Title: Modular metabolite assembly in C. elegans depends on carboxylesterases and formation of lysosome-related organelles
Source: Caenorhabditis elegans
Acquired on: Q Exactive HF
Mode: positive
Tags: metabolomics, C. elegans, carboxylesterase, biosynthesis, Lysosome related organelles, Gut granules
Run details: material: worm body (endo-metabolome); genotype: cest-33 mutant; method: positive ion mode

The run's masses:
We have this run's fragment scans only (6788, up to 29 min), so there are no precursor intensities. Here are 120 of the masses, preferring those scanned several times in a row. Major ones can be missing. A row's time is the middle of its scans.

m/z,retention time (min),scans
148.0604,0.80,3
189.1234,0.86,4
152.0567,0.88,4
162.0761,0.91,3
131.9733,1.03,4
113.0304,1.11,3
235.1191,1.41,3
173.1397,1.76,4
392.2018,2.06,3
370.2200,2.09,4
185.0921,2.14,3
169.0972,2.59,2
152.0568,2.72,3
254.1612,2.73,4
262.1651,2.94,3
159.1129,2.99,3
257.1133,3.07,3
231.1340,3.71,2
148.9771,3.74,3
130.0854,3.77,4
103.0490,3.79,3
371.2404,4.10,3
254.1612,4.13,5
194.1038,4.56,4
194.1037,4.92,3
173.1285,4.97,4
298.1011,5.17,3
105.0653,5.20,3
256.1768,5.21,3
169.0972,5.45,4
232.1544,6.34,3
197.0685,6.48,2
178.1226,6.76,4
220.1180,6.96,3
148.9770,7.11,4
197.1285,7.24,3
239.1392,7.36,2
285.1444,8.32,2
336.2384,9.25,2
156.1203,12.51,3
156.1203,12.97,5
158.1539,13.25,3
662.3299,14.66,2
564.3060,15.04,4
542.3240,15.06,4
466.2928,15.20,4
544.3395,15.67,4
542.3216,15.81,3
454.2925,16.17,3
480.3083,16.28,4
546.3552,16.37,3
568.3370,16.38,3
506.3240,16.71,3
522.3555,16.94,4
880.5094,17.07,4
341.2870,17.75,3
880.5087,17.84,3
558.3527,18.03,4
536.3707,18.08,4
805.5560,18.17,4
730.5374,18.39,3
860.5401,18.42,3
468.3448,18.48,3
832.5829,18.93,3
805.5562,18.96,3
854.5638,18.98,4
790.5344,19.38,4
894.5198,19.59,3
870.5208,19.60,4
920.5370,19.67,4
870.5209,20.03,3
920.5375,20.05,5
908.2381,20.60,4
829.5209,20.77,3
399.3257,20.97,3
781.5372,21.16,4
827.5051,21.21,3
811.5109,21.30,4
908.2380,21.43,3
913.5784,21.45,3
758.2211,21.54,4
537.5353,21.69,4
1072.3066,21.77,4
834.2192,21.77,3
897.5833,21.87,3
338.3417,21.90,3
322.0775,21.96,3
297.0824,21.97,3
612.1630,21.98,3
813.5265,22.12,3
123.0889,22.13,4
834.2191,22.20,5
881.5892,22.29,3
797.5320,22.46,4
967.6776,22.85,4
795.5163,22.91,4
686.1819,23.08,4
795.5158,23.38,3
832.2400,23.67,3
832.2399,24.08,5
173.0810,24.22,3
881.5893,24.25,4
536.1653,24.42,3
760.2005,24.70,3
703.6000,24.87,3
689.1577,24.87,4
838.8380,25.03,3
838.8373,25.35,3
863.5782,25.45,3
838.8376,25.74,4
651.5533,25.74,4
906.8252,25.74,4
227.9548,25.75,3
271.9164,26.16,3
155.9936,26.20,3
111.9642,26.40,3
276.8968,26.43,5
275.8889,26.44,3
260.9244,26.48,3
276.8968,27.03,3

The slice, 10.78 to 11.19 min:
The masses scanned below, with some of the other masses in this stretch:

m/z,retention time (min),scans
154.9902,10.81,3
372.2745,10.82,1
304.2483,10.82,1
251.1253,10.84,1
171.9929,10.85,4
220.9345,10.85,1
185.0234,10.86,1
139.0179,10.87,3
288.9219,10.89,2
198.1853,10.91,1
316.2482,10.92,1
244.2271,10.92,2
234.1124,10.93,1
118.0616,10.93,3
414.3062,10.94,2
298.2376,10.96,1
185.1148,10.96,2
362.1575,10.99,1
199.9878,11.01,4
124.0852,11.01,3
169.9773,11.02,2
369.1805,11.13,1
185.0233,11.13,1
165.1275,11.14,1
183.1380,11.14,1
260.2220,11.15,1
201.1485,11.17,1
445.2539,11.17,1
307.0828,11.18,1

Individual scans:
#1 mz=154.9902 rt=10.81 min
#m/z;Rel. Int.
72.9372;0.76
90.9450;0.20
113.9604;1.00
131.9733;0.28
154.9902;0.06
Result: Likely inorganic or metal-containing ion.

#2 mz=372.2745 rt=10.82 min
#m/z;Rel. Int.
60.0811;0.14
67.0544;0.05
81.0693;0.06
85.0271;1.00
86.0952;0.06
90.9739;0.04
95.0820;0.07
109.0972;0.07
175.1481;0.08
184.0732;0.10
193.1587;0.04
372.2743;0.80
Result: Level 3: CAR 13:1;O | C20H37NO5 | [M+H]+.
Assigned peaks:
  372.2743 = C20H38NO5+ (precursor)
  86.0952 = C5H12N+
  85.0271 = C4H5O2+
  81.0693 = C6H9+
  67.0544 = C5H7+
  60.0811 = C3H10N+

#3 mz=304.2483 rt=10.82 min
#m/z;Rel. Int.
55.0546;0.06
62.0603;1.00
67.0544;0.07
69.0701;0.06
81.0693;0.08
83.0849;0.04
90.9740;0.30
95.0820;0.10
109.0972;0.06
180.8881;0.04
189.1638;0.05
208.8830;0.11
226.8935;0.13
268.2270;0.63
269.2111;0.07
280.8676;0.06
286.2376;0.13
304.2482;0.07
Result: Ion formula C16H34NO4+; adduct and structure open. Another ion of the same compound would help confirm this.

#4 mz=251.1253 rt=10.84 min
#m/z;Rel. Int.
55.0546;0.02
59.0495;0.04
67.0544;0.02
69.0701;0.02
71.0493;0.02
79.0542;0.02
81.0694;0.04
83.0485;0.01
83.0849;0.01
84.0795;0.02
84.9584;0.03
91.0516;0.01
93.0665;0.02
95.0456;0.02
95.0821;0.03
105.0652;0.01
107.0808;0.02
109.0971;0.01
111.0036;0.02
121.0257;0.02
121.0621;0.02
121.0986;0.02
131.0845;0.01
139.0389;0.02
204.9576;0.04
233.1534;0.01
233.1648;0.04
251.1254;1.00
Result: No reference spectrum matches. No confident formula. Low-mass fragments fit 131.0845 C10H11+, 107.0808 C3H11N2O2+, 105.0652 C3H9N2O2+, 83.0849 C6H11+, 83.0485 C5H7O+, 81.0694 C6H9+.

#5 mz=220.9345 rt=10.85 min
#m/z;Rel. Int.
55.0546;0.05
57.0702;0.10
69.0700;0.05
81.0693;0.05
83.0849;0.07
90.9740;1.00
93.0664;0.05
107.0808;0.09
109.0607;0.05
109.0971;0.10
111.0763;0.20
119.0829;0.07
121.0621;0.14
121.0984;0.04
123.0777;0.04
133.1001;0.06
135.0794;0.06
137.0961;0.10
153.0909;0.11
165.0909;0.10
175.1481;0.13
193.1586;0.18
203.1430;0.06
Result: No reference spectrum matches. No confident formula.

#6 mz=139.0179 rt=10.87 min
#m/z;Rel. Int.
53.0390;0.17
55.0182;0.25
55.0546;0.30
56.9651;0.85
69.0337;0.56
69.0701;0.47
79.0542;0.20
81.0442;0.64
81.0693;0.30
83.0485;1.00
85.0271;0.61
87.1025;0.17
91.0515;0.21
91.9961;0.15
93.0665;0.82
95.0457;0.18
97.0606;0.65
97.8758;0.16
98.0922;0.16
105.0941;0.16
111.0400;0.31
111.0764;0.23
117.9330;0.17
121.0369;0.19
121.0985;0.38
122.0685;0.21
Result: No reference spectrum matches. No confident formula.

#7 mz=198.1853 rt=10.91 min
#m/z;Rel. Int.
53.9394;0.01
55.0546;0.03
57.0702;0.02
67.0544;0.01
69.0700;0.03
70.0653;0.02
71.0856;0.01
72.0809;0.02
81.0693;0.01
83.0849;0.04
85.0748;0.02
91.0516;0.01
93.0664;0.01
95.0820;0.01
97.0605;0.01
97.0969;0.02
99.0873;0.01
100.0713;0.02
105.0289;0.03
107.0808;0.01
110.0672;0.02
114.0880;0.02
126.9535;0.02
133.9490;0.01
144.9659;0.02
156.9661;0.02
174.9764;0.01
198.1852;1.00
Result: C12H24NO+; most likely C12H23NO as [M+H]+. No structure assigned.

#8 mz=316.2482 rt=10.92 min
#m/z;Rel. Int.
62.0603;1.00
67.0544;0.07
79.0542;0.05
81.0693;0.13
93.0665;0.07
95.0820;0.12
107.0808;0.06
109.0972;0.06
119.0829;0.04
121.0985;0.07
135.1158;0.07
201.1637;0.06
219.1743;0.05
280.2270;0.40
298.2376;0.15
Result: Ion formula C17H34NO4+; adduct and structure open. Another ion of the same compound would help confirm this.
Assigned peaks:
  135.1158 = C10H15+
  81.0693 = C6H9+
  79.0542 = C6H7+
  67.0544 = C5H7+
  62.0603 = C2H8NO+

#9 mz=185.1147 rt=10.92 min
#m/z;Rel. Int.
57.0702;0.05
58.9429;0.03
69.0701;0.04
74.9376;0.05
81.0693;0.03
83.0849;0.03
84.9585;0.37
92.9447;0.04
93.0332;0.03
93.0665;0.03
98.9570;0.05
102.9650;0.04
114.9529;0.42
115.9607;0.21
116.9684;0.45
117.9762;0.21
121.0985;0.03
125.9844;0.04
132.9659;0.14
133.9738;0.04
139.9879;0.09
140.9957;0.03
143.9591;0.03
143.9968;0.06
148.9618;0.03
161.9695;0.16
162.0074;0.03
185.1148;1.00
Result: Likely inorganic or metal-containing ion. This scan alone may not settle the call.

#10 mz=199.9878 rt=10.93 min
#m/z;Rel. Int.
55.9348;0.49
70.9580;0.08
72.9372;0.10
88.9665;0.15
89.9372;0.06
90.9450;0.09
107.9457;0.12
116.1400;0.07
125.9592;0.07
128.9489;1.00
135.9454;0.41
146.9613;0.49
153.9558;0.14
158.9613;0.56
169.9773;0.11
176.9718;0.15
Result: Likely inorganic or metal-containing ion.

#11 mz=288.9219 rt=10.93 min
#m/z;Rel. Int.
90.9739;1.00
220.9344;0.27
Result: Likely inorganic or metal-containing ion.

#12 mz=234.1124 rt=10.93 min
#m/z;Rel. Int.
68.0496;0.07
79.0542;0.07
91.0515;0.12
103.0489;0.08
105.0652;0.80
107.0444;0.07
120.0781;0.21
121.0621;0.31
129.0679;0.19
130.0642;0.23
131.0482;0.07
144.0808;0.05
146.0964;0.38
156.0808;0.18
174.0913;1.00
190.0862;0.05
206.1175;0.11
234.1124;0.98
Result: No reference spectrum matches. No confident formula. Low-mass fragments fit 130.0642 C9H8N+.

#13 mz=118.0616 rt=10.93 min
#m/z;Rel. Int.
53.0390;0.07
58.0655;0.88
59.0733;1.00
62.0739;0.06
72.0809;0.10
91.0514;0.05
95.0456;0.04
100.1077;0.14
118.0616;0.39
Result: Best ion formula, uncertain: C3H8N3O2+. This spectrum alone may not be enough to confirm it.

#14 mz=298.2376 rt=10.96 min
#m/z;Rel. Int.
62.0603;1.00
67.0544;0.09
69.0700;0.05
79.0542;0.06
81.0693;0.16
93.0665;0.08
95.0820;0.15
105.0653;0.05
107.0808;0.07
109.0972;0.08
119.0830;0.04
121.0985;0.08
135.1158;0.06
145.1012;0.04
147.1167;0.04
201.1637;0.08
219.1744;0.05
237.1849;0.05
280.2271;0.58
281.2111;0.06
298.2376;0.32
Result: Ion formula C17H32NO3+; adduct and structure open. This scan alone may not settle the call.
Assigned peaks:
  298.2376 = C17H32NO3+ (precursor)
  147.1167 = C11H15+
  135.1158 = C10H15+ (C7H17NO3 lost)
  81.0693 = C6H9+
  79.0542 = C6H7+
  69.0700 = C5H9+
  67.0544 = C5H7+
  62.0603 = C2H8NO+

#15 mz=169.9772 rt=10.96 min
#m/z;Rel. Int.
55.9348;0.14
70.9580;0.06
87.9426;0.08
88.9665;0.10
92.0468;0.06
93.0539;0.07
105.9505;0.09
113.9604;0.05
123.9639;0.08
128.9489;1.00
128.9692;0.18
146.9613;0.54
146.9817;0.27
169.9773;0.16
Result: Likely inorganic or metal-containing ion.

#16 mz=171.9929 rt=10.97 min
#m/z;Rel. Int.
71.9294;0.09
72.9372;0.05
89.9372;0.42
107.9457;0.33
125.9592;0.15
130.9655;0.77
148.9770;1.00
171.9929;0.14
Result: Likely inorganic or metal-containing ion.

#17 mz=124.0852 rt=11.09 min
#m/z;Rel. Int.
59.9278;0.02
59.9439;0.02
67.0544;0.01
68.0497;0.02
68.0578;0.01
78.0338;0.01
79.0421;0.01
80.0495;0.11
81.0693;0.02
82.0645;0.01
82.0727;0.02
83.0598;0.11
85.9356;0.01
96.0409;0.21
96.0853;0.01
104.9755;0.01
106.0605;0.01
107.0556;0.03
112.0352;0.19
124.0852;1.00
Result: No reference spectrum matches. No confident formula. Low-mass fragments fit 83.0598 C4H7N2+, 82.0645 C5H8N+, 81.0693 C6H9+, 78.0338 C5H4N+.

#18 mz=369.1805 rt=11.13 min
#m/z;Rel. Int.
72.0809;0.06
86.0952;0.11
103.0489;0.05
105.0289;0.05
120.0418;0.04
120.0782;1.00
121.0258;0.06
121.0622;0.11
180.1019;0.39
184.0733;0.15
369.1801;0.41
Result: C21H25N2O4+; most likely C21H24N2O4 as [M+H]+. No structure assigned. Likely class: Carboxylic acids and derivatives.
Assigned peaks:
  369.1801 = C21H25N2O4+ (precursor)
  105.0289 = C2H5N2O3+
  103.0489 = C3H7N2O2+
  86.0952 = C5H12N+
  72.0809 = C4H10N+

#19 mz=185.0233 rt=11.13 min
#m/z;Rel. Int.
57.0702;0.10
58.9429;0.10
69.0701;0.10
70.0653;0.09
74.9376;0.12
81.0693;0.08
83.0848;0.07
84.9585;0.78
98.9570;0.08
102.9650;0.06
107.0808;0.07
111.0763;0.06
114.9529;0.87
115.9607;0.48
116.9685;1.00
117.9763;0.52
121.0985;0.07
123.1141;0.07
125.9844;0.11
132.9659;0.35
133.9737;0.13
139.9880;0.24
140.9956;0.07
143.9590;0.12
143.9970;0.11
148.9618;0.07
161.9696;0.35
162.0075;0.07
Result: Likely inorganic or metal-containing ion.

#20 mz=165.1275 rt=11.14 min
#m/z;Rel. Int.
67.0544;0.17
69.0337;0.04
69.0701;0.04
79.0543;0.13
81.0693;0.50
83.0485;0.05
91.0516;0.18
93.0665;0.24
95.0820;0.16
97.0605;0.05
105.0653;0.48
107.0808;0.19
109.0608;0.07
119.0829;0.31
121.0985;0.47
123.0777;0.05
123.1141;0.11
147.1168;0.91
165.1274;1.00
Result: Ion formula C11H17O+; adduct and structure open. May be an in-source fragment.

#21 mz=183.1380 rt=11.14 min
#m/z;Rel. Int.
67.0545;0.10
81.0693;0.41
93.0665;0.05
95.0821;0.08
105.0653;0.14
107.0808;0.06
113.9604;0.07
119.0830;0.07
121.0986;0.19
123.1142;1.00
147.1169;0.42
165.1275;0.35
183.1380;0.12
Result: Ion formula C11H19O2+; adduct and structure open. This scan alone may not settle the call. Much of the strong signal is not assigned to this ion.

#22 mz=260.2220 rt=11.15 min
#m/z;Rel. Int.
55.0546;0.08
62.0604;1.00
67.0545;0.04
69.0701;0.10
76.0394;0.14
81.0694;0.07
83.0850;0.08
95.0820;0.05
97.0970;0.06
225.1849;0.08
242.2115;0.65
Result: C14H30NO3+; most likely C14H29NO3 as [M+H]+. No structure assigned. Likely class: Organonitrogen compounds.
Candidates for C14H29NO3 [M+H]+, with the chance of each:
  0.06 O=C(CCCCCCCCCCCO)NCCO (in silico)
  0.05 CCCCCCCCCC(O)CC(=O)NCCO (in silico)
  0.89 not listed
Assigned peaks:
  83.0850 = C6H11+ (C8H19NO3 lost)
  81.0694 = C6H9+
  76.0394 = C2H6NO2+ (C12H24O lost)
  69.0701 = C5H9+ (C9H21NO3 lost)
  67.0545 = C5H7+
  62.0604 = C2H8NO+ (C12H22O2 lost)
  55.0546 = C4H7+

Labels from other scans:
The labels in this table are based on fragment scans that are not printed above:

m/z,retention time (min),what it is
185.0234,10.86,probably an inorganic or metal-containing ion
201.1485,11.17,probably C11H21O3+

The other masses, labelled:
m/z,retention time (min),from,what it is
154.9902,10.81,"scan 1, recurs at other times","probably an inorganic or metal-containing ion (perhaps background, or a peak's tail)"
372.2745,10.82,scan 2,"CAR 13:1;O, C20H37NO5 [M+H]+"
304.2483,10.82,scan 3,probably C16H34NO4+
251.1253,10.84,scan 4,unlabelled
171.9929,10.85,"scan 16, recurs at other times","probably an inorganic or metal-containing ion (perhaps background, or a peak's tail)"
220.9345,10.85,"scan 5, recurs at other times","unlabelled (perhaps background, or a peak's tail)"
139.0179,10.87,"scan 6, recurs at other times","unlabelled (perhaps background, or a peak's tail)"
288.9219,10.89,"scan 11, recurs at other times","probably an inorganic or metal-containing ion (perhaps background, or a peak's tail)"
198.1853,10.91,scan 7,probably C12H23NO [M+H]+
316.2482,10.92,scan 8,probably C17H34NO4+
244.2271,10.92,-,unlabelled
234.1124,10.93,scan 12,unlabelled
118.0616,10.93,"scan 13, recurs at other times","tentatively C3H8N3O2+ (perhaps background, or a peak's tail)"
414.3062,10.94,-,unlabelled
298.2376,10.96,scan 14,probably C17H32NO3+
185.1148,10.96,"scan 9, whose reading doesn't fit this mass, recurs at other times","unlabelled (perhaps background, or a peak's tail)"
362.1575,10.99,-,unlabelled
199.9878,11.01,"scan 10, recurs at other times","probably an inorganic or metal-containing ion (perhaps background, or a peak's tail)"
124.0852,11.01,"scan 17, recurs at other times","unlabelled (perhaps background, or a peak's tail)"
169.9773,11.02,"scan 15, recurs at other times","probably an inorganic or metal-containing ion (perhaps background, or a peak's tail)"
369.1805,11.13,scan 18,probably C21H24N2O4 [M+H]+
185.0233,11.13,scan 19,probably an inorganic or metal-containing ion
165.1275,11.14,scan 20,probably C11H17O+
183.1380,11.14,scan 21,probably C11H19O2+ (the spectrum may be mixed)
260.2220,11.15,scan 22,probably C14H29NO3 [M+H]+
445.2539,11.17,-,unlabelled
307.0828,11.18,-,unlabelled